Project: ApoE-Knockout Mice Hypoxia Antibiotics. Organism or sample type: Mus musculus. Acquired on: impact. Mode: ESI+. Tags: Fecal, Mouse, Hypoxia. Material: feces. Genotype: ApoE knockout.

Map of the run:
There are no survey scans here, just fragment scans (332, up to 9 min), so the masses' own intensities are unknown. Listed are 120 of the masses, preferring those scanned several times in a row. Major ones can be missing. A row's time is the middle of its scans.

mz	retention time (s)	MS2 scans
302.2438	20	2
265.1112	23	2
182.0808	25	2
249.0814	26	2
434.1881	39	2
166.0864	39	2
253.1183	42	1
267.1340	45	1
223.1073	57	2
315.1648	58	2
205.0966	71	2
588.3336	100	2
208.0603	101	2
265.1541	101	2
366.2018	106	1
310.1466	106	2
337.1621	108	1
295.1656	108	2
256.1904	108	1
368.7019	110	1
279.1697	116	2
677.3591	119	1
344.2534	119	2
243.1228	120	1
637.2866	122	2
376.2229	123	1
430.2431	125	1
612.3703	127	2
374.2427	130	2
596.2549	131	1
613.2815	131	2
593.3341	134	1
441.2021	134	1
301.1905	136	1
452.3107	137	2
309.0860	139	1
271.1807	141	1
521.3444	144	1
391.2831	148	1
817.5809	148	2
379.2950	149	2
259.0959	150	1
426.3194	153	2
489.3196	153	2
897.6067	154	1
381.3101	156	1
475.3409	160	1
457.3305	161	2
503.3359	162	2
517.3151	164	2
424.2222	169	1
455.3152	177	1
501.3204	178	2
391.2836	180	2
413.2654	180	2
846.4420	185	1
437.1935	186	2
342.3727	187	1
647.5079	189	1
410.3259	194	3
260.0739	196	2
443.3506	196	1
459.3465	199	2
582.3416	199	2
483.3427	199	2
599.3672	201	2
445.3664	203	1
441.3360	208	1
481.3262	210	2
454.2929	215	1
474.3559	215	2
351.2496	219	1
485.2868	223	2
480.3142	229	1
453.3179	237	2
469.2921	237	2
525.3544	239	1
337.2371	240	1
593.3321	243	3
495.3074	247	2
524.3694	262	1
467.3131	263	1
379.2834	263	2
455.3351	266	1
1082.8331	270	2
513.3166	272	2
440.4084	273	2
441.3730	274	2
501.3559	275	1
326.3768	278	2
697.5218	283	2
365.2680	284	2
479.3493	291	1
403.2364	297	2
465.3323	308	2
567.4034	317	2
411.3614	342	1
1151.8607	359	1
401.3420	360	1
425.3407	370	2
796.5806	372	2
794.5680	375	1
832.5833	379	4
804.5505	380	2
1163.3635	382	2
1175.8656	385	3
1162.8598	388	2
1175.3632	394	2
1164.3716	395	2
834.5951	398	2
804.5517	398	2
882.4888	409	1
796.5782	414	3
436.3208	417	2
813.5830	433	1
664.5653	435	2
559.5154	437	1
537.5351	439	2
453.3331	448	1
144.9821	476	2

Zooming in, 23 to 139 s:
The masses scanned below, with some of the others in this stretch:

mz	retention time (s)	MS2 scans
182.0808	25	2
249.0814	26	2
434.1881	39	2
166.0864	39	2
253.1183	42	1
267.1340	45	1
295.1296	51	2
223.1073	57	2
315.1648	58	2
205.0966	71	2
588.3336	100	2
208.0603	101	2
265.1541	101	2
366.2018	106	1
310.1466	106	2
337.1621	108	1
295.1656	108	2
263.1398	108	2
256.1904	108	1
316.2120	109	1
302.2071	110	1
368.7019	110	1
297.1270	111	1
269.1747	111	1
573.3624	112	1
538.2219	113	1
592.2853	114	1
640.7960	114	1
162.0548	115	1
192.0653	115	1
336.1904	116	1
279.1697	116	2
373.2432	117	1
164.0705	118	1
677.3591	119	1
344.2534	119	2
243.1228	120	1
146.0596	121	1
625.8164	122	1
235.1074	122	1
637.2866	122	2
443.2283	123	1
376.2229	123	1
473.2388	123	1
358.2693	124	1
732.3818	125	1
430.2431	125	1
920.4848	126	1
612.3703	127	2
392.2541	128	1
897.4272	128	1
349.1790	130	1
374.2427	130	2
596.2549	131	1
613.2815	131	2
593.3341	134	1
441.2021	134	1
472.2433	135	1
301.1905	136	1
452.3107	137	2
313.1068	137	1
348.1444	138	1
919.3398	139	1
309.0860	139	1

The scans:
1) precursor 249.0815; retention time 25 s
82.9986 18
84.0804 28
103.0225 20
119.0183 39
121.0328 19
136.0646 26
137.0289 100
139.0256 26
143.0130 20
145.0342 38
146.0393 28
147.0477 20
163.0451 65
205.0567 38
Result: Neutral losses: C6H10O4 to 103.0225. Formula: undetermined. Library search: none.

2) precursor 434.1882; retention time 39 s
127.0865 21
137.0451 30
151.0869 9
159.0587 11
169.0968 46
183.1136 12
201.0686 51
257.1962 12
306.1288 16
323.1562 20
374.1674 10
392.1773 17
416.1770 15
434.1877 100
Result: Ion C17H32N5O4S2+, likely [M+H]+ of C17H31N5O4S2; structure open. A better scan would help confirm this. Confidence 0.76.
Assigned peaks:
  127.0865 = C6H11N2O+
  151.0869 = C8H11N2O+
  159.0587 = C6H11N2OS+
  169.0968 = C8H13N2O2+
  257.1962 = C12H25N4O2+ (C5H7NO2S2 lost)
  306.1288 = C12H24N3O2S2+ (C5H8N2O2 lost)
  323.1562 = C12H27N4O2S2+ (C5H5NO2 lost)
  374.1674 = C15H28N5O2S2+ (C2H4O2 lost)
  392.1773 = C15H30N5O3S2+ (C2H2O lost)
  416.1770 = C17H30N5O3S2+ (H2O lost)
  434.1877 = precursor

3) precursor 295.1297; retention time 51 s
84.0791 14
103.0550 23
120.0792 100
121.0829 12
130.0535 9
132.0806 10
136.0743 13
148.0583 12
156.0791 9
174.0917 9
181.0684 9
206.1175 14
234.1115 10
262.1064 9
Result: Ion C14H19N2O5+, likely [M+H]+ of C14H18N2O5; structure open. A better scan would help confirm this. Confidence 0.72.
Assigned peaks:
  120.0792 = C8H10N+ (C6H9NO5 lost)
  132.0806 = C9H10N+ (C5H9NO5 lost)
  136.0743 = C8H10NO+ (C6H9NO4 lost)
  156.0791 = C11H10N+ (C3H9NO5 lost)
  206.1175 = C12H16NO2+ (C2H3NO3 lost)
  234.1115 = C13H16NO3+ (CH3NO2 lost)

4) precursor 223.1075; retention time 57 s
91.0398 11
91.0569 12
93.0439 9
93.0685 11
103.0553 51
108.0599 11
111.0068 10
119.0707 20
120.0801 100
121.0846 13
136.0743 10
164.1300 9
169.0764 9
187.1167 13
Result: Ion C11H15N2O3+, likely [M+H]+ of C11H14N2O3; structure open. Confidence 0.85.
Assigned peaks:
  93.0439 = C5H5N2+ (C6H10O3 lost)
  93.0685 = C7H9+ (C4H6N2O3 lost)
  111.0068 = C5H3O3+ (C6H12N2 lost)
  119.0707 = C5H11O3+ (C6H4N2 lost)
  120.0801 = C8H10N+ (C3H5NO3 lost)
  136.0743 = C8H10NO+ (C3H5NO2 lost)

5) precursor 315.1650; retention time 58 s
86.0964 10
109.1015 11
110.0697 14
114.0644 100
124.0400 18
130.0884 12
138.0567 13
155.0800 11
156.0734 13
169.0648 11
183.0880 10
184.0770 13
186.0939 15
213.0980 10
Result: Fragments with one fitting formula: 109.1015 C8H13+, 86.0964 C5H12N+. Formula: undetermined. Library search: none.

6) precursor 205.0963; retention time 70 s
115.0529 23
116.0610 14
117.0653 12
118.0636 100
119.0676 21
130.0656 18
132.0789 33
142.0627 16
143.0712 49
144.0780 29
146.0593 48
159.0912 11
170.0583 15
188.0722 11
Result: [M+H]+ of C11H12N2O2; best candidate, uncertain: Tryptophan, NC(Cc1c[nH]c2ccccc12)C(=O)O. Confidence 0.68.
Candidates for C11H12N2O2 [M+H]+, with the chance of each:
  Tryptophan, NC(Cc1c[nH]c2ccccc12)C(=O)O: 0.68
  none of these: 0.32
Assigned peaks:
  115.0529 = C9H7+ (C2H6N2O2 lost)
  116.0610 = C9H8+•
  117.0653 = C4H9N2O2+ (C7H4 lost)
  118.0636 = C8H8N+ (C3H5NO2 lost)
  146.0593 = C9H8NO+ (C2H5NO lost)
  159.0912 = C10H11N2+ (CH2O2 lost)
  170.0583 = C11H8NO+ (H2O + NH3 lost)

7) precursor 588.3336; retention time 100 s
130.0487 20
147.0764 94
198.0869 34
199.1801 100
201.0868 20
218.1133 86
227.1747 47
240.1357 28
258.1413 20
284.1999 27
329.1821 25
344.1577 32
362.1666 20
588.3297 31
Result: Ion C25H46N7O9+, likely [M+H]+ of C25H45N7O9; structure open. A better scan would help confirm this. Confidence 0.85.
Assigned peaks:
  130.0487 = C5H8NO3+
  147.0764 = C5H11N2O3+
  198.0869 = C8H12N3O3+
  199.1801 = C11H23N2O+
  227.1747 = C12H23N2O2+
  258.1413 = C6H20N5O6+
  284.1999 = C19H26NO+
  344.1577 = C15H24N2O7+•
  362.1666 = C13H24N5O7+
  588.3297 = precursor

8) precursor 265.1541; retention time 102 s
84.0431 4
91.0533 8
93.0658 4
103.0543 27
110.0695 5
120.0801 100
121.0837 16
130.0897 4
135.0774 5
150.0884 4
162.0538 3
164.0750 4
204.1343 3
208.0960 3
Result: [M+H]+ of C14H20N2O3; a weak lead is Phenylalanylvaline, CC(C)C(NC(=O)C(N)Cc1ccccc1)C(=O)O or something close to it. Confidence 0.62. Likely class: Carboxylic acids and derivatives.
Assigned peaks:
  84.0431 = C4H6NO+ (C10H15NO2 lost)
  91.0533 = C7H7+ (C7H14N2O3 lost)
  103.0543 = C8H7+ (C6H14N2O3 lost)
  120.0801 = C8H10N+ (C6H11NO3 lost)

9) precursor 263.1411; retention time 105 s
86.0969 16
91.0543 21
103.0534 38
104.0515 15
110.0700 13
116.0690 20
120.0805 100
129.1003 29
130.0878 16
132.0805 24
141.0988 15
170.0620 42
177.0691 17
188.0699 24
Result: Fragments with one fitting formula: 103.0534 C8H7+, 91.0543 C7H7+, 86.0969 C5H12N+. Candidate ion formulas, none certain: C11H23N2O3S+, score 0.13. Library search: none.

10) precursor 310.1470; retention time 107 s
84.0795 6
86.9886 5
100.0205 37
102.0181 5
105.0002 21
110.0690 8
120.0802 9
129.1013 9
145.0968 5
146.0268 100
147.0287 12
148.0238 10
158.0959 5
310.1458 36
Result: Best ion formula, uncertain: C16H24NO3S+. Confidence 0.55.
Candidates for C16H23NO3S [M+H]+, with the chance of each:
  CCC(C)(C)c1ccc(OCC2NC(C(=O)O)CS2)cc1: 0.14
  none of these: 0.86
Assigned peaks:
  84.0795 = C5H10N+
  86.9886 = C3H3OS+
  100.0205 = C4H6NS+
  102.0181 = C3H4NO3+
  105.0002 = C3H5O2S+
  120.0802 = C8H10N+ (C8H14O3S lost)
  146.0268 = C5H8NO2S+ (C11H16O lost)
  158.0959 = C11H12N+ (C5H12O3S lost)
  310.1458 = precursor

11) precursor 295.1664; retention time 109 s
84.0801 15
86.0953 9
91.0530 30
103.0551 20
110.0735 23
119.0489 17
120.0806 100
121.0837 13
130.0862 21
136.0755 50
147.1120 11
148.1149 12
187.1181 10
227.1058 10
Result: Likely H-Tyr-Leu-OH, CC(C)CC(NC(=O)C(N)Cc1ccc(O)cc1)C(=O)O or a close isomer (C15H22N2O4, [M+H]+). Confidence 0.86. Likely class: Carboxylic acids and derivatives. A better scan would help confirm this.
Candidates for C15H22N2O4 [M+H]+, with the chance of each:
  H-Tyr-Leu-OH, CC(C)CC(NC(=O)C(N)Cc1ccc(O)cc1)C(=O)O: 0.33
  H-Tyr-Ile-OH, CCC(C)C(NC(=O)C(N)Cc1ccc(O)cc1)C(=O)O: 0.08
  none of these: 0.59
Assigned peaks:
  84.0801 = C5H10N+
  86.0953 = C5H12N+
  91.0530 = C7H7+
  119.0489 = C8H7O+ (C7H16N2O3 lost)
  120.0806 = C8H10N+ (C7H13NO4 lost)
  130.0862 = C6H12NO2+ (C9H11NO2 lost)
  136.0755 = C8H10NO+ (C7H13NO3 lost)
  147.1120 = C6H15N2O2+ (C9H8O2 lost)

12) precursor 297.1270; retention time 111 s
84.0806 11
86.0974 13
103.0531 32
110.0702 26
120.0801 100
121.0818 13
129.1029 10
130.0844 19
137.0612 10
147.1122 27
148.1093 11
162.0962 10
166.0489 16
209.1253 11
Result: Best ion formula, uncertain: C14H21N2O3S+. Confidence 0.57.
Assigned peaks:
  84.0806 = C5H10N+
  103.0531 = C8H7+ (C6H14N2O3S lost)
  120.0801 = C8H10N+ (C6H11NO3S lost)
  147.1122 = C6H15N2O2+ (C8H6OS lost)
  166.0489 = C8H8NO3+ (C6H13NS lost)

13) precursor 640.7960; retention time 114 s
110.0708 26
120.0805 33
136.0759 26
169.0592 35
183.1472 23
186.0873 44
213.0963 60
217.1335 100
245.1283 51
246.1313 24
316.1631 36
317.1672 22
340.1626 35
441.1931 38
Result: Fragments with one fitting formula: 169.0592 C7H9N2O3+, 136.0759 C8H10NO+, 120.0805 C8H10N+. Formula: undetermined. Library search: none.

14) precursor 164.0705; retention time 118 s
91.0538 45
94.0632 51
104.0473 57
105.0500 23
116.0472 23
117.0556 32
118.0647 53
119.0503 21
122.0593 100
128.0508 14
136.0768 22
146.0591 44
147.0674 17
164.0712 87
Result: The ion is C9H10NO2+. This ion alone may not settle the call.

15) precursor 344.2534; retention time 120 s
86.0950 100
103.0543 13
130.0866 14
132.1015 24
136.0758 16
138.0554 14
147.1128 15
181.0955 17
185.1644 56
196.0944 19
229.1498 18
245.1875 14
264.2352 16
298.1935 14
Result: Best ion formula, uncertain: C17H34N3O4+. A better scan would help confirm this. Confidence 0.74.
Assigned peaks:
  86.0950 = C5H12N+
  103.0543 = C8H7+
  130.0866 = C6H12NO2+
  132.1015 = C6H14NO2+
  136.0758 = C8H10NO+
  147.1128 = C6H15N2O2+ (C11H19NO2 lost)
  181.0955 = C9H13N2O2+
  185.1644 = C10H21N2O+ (C7H13NO3 lost)
  245.1875 = C15H23N3+•

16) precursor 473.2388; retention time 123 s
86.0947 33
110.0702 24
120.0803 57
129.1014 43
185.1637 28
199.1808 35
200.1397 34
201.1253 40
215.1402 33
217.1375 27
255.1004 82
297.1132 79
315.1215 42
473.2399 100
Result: Best ion formula, uncertain: C24H33N4O6+. The call may need more than this one scan. Confidence 0.68.
Candidates for C24H32N4O6 [M+H]+, with the chance of each:
  CC(C)C(NC(=O)C1CCCN1C(=O)C(Cc1ccccc1)NC(=O)C1CCC(=O)N1)C(=O)O (in silico): 0.12
  none of these: 0.88
Assigned peaks:
  110.0702 = C5H8N3+
  120.0803 = C8H10N+
  129.1014 = C6H13N2O+
  185.1637 = C10H21N2O+
  199.1808 = C11H23N2O+
  215.1402 = C13H17N3+•
  255.1004 = C16H15O3+
  297.1132 = C21H15NO+•
  315.1215 = C18H19O5+ (C6H14N4O lost)
  473.2399 = precursor

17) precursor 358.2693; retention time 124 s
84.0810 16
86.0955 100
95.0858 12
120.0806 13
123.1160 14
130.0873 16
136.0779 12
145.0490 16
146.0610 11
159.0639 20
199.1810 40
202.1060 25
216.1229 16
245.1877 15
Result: Fragments with one fitting formula: 123.1160 C9H15+, 120.0806 C8H10N+, 95.0858 C7H11+, 86.0955 C5H12N+, 84.0810 C5H10N+. Formula: undetermined. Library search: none.

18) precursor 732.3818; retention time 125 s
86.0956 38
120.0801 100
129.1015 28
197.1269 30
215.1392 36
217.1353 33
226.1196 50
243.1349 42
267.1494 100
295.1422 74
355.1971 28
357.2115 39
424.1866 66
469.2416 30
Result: Fragments with one fitting formula: 120.0801 C8H10N+, 86.0956 C5H12N+. Formula: undetermined. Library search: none.

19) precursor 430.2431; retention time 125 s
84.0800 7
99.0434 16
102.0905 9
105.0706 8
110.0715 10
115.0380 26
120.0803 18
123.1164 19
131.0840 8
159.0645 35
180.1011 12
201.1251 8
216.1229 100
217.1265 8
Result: Likely COC(=O)CCC(=O)OCCN1C(C)(C)CC(OC(=O)CCC(=O)OC)CC1(C)C (C21H35NO8, [M+H]+). A better scan would help confirm this. Confidence 0.72.
Candidates for C21H35NO8 [M+H]+, with the chance of each:
  COC(=O)CCC(=O)OCCN1C(C)(C)CC(OC(=O)CCC(=O)OC)CC1(C)C: 0.72
  none of these: 0.28
Assigned peaks:
  84.0800 = C5H10N+ tetrahydropyridinium (piperidine type)
  99.0434 = C5H7O2+
  102.0905 = C5H12NO+
  115.0380 = C5H7O3+
  120.0803 = C8H10N+
  123.1164 = C9H15+
  131.0840 = C10H11+
  159.0645 = C7H11O4+
  180.1011 = C10H14NO2+
  216.1229 = C10H18NO4+

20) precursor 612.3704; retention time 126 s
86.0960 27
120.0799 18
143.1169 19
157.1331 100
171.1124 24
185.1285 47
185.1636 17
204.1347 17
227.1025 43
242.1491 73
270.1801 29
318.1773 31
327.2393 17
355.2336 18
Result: Fragments with one fitting formula: 157.1331 C8H17N2O+, 120.0799 C8H10N+, 86.0960 C5H12N+. Formula: undetermined. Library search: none.

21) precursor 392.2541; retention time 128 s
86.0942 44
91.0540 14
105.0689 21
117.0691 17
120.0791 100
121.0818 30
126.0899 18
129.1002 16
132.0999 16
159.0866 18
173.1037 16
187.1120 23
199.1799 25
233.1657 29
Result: Best ion formula, uncertain: C21H34N3O4+. This ion alone may not settle the call.

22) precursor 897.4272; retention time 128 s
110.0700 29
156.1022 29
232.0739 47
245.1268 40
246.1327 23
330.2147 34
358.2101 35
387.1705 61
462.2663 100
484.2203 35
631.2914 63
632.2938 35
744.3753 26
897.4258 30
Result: Fragments with one fitting formula: 156.1022 C8H14NO2+, 110.0700 C5H8N3+. Formula: undetermined. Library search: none.

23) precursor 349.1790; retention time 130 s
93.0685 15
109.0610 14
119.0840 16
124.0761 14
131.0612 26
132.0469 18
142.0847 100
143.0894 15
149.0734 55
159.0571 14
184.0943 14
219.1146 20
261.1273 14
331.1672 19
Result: Best ion formula, uncertain: C15H29N2O5S+. Confidence 0.53.
Candidates for C15H28N2O5S [M+H]+, with the chance of each:
  CCCC(=O)OCC(C)(C)C(O)C(=O)NCCC(=O)NCCS: 0.15
  CCCC(=O)N(CCC(=O)NCCS)C(=O)C(O)C(C)(C)CO: 0.07
  none of these: 0.78
Assigned peaks:
  93.0685 = C7H9+
  109.0610 = C2H9N2O3+
  119.0840 = C9H11+
  124.0761 = C7H10NO+
  132.0469 = C5H10NOS+
  142.0847 = C7H12NO2+
  149.0734 = C5H13N2OS+
  159.0571 = C6H11N2OS+ (C9H18O4 lost)
  219.1146 = C9H19N2O2S+ (C6H10O3 lost)
  331.1672 = C15H27N2O4S+ (H2O lost)

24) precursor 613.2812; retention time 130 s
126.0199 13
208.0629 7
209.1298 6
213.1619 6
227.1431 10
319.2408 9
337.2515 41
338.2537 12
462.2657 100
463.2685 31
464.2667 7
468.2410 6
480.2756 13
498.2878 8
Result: [M+NH4]+ of C26H45NO10S2; a weak lead is 3-Sulfocholyltaurine, CC(CCC(=O)NCCS(=O)(=O)O)C1CCC2C3C(O)CC4CC(OS(=O)(=O)O)CCC4(C)C3CC(O)C12C or something close to it. Confidence 0.52.
Candidates for C26H45NO10S2 [M+NH4]+, with the chance of each:
  3-Sulfocholyltaurine, CC(CCC(=O)NCCS(=O)(=O)O)C1CCC2C3C(O)CC4CC(OS(=O)(=O)O)CCC4(C)C3CC(O)C12C: 0.28
  CC(CCC(=O)NCCS(=O)(=O)O)C1CCC2C3C(OS(=O)(=O)O)CC4CC(O)CCC4(C)C3CC(O)C12C: 0.14
  CC(CCC(=O)NCCS(=O)(=O)O)C1CCC2C3C(O)CC4CC(O)CCC4(C)C3CC(OS(=O)(=O)O)C12C (in silico): 0.03
  none of these: 0.55
Assigned peaks:
  208.0629 = C7H14NO4S+
  209.1298 = C8H21N2O2S+
  213.1619 = C16H21+
  227.1431 = C16H19O+
  464.2667 = C22H42NO7S+ (C4H7NO3S lost)
  480.2756 = C22H42NO10+ (C4H7NS2 lost)
  498.2878 = C23H48NO6S2+ (C3HNO4 lost)

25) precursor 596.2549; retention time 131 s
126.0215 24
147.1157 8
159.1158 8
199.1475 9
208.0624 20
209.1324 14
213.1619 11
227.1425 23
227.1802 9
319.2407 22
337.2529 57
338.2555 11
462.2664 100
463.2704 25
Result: Comes out with scan 24, and together they fit one molecule, C26H45NO10S2, as [M+NH4]+ there and [M+H]+ here. [M+H]+ of C26H45NO10S2; a weak lead is 3-Sulfocholyltaurine, CC(CCC(=O)NCCS(=O)(=O)O)C1CCC2C3C(O)CC4CC(OS(=O)(=O)O)CCC4(C)C3CC(O)C12C or something close to it. Confidence 0.52. Likely class: Steroids and steroid derivatives.
Candidates for C26H45NO10S2 [M+H]+, with the chance of each:
  3-Sulfocholyltaurine, CC(CCC(=O)NCCS(=O)(=O)O)C1CCC2C3C(O)CC4CC(OS(=O)(=O)O)CCC4(C)C3CC(O)C12C: 0.40
  CC(CCC(=O)NCCS(=O)(=O)O)C1CCC2C3C(OS(=O)(=O)O)CC4CC(O)CCC4(C)C3CC(O)C12C: 0.13
  CC(CCC(=O)NCCS(=O)(=O)O)C1CCC2C3C(OS(=O)(=O)O)C(O)C4CC(O)CCC4(C)C3CCC12C: 0.06
  none of these: 0.41
Assigned peaks:
  126.0215 = C2H8NO3S+
  147.1157 = C11H15+
  159.1158 = C12H15+
  199.1475 = C15H19+
  208.0624 = C7H14NO4S+
  209.1324 = C16H17+
  213.1619 = C16H21+
  227.1425 = C16H19O+
  319.2407 = C24H31+

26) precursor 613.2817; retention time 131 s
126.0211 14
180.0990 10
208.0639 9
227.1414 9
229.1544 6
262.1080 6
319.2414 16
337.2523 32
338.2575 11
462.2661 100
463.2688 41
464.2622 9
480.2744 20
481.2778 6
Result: [M+NH4]+ of C26H45NO10S2; a weak lead is 3-Sulfocholyltaurine, CC(CCC(=O)NCCS(=O)(=O)O)C1CCC2C3C(O)CC4CC(OS(=O)(=O)O)CCC4(C)C3CC(O)C12C or something close to it. Confidence 0.52.
Candidates for C26H45NO10S2 [M+NH4]+, with the chance of each:
  3-Sulfocholyltaurine, CC(CCC(=O)NCCS(=O)(=O)O)C1CCC2C3C(O)CC4CC(OS(=O)(=O)O)CCC4(C)C3CC(O)C12C: 0.28
  CC(CCC(=O)NCCS(=O)(=O)O)C1CCC2C3C(OS(=O)(=O)O)CC4CC(O)CCC4(C)C3CC(O)C12C: 0.14
  CC(CCC(=O)NCCS(=O)(=O)O)C1CCC2C3C(O)CC4CC(O)CCC4(C)C3CC(OS(=O)(=O)O)C12C (in silico): 0.03
  none of these: 0.55
Assigned peaks:
  126.0211 = C2H8NO3S+
  208.0639 = C7H14NO4S+
  227.1414 = C16H19O+
  229.1544 = C11H21N2O3+
  262.1080 = C11H20NO4S+
  464.2622 = C25H38NO7+

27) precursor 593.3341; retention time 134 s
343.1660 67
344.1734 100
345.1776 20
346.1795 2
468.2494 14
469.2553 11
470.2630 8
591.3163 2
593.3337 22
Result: Ion C33H45N4O6+, likely [M+H]+ of C33H44N4O6; structure open. Confidence 0.88. Likely class: Tetrapyrroles and derivatives.
Candidates for C33H44N4O6 [M+H]+, with the chance of each:
  CCC1=C(C)C(=O)NC1CC1=NC(=Cc2[nH]c(CC3NC(=O)C(CC)C3C)c(C)c2CCC(=O)O)C(CCC(=O)O)=C1C (in silico): 0.12
  CCC=C(C)C(Cc1[nH]c(C=C2N=C(CC3NC(=O)C(C)=C3CC)C(C)=C2CCC(=O)O)c(CCC(=O)O)c1C)NC=O: 0.04
  none of these: 0.84
Assigned peaks:
  344.1734 = C22H22N3O+
  469.2553 = C28H37O6+ (C5H8N4 lost)
  470.2630 = C26H36N3O5+ (C7H9NO lost)
  593.3337 = precursor

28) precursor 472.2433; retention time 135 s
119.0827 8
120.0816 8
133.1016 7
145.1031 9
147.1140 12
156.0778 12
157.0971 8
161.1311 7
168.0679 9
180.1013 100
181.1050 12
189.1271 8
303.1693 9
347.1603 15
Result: Fragments with one fitting formula: 161.1311 C12H17+. Formula: undetermined. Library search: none.

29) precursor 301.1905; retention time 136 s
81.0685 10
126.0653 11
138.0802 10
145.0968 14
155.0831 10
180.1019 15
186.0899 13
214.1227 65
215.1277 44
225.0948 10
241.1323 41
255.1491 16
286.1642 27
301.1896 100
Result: Best ion formula, uncertain: C18H25N2O2+.

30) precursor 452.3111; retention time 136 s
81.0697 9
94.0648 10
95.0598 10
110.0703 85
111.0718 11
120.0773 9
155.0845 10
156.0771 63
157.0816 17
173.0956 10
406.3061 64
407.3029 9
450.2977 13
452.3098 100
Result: Ion C24H42N3O5+, likely [M+H]+ of C24H41N3O5; structure open. Confidence 0.77.
Candidates for C24H41N3O5 [M+H]+, with the chance of each:
  O=C(O)CCCCCCCCCCCCCCCCC(=O)NC(Cc1cnc[nH]1)C(=O)O (in silico): 0.11
  none of these: 0.89
Assigned peaks:
  81.0697 = C6H9+
  94.0648 = C6H8N+
  95.0598 = C5H7N2+
  110.0703 = C5H8N3+
  155.0845 = C12H11+
  173.0956 = C12H13O+
  406.3061 = C23H40N3O3+ (CH2O2 lost)
  452.3098 = precursor

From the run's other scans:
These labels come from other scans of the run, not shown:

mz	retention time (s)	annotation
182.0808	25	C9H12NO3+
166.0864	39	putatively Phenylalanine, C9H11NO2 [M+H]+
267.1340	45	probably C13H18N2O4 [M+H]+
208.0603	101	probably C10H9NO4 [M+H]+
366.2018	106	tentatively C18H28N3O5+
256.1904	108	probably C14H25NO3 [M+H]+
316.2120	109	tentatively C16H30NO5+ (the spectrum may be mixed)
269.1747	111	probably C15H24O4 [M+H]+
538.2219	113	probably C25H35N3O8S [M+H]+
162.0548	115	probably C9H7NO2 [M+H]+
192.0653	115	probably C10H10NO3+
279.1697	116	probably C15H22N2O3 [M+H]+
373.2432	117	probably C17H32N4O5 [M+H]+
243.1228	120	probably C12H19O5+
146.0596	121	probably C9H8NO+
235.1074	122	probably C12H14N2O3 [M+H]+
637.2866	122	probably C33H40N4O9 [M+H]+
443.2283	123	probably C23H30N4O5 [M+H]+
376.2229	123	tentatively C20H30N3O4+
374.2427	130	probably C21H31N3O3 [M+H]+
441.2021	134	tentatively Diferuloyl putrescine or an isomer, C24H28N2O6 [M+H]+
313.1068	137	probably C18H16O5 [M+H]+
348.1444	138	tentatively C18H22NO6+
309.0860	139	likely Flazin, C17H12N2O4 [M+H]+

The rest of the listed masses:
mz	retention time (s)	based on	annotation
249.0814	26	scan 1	unknown
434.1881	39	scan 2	probably C17H31N5O4S2 [M+H]+
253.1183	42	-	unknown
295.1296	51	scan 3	probably C14H18N2O5 [M+H]+
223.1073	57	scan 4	probably C11H14N2O3 [M+H]+
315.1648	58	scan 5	unknown
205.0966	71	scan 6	tentatively Tryptophan, C11H12N2O2 [M+H]+
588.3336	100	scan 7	probably C25H45N7O9 [M+H]+
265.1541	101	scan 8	tentatively Phenylalanylvaline or an isomer, C14H20N2O3 [M+H]+
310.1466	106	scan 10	tentatively C16H24NO3S+
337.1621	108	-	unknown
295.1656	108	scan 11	likely H-Tyr-Leu-OH or an isomer, C15H22N2O4 [M+H]+
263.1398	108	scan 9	unknown
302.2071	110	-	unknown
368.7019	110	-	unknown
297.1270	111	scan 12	tentatively C14H21N2O3S+
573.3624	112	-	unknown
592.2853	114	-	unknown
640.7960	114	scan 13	unknown
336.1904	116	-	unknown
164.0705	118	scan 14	probably C9H10NO2+
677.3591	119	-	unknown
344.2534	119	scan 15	tentatively C17H34N3O4+
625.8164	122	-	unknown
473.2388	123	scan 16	tentatively C24H33N4O6+
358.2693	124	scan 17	unknown
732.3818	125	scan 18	unknown
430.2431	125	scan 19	likely COC(=O)CCC(=O)OCCN1C(C)(C)CC(OC(=O)CCC(=O)OC)CC1(C)C, C21H35NO8 [M+H]+, usually a lab contaminant
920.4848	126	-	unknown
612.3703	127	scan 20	unknown
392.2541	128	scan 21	tentatively C21H34N3O4+
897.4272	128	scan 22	unknown
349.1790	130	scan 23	tentatively C15H29N2O5S+
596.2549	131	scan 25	tentatively 3-Sulfocholyltaurine or an isomer, C26H45NO10S2 [M+H]+
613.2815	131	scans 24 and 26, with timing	probably [M+NH4]+ of the molecule that gives 596.2549 (tentatively 3-Sulfocholyltaurine or an isomer)
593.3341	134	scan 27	probably C33H44N4O6 [M+H]+
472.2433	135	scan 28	unknown
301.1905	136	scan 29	tentatively C18H25N2O2+
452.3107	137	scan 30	probably C24H41N3O5 [M+H]+
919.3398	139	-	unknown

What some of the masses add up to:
- At 131 s, 2 masses probably come from one molecule, tentatively 3-Sulfocholyltaurine or an isomer (C26H45NO10S2): 596.2549 [M+H]+ and 613.2815 [M+NH4]+.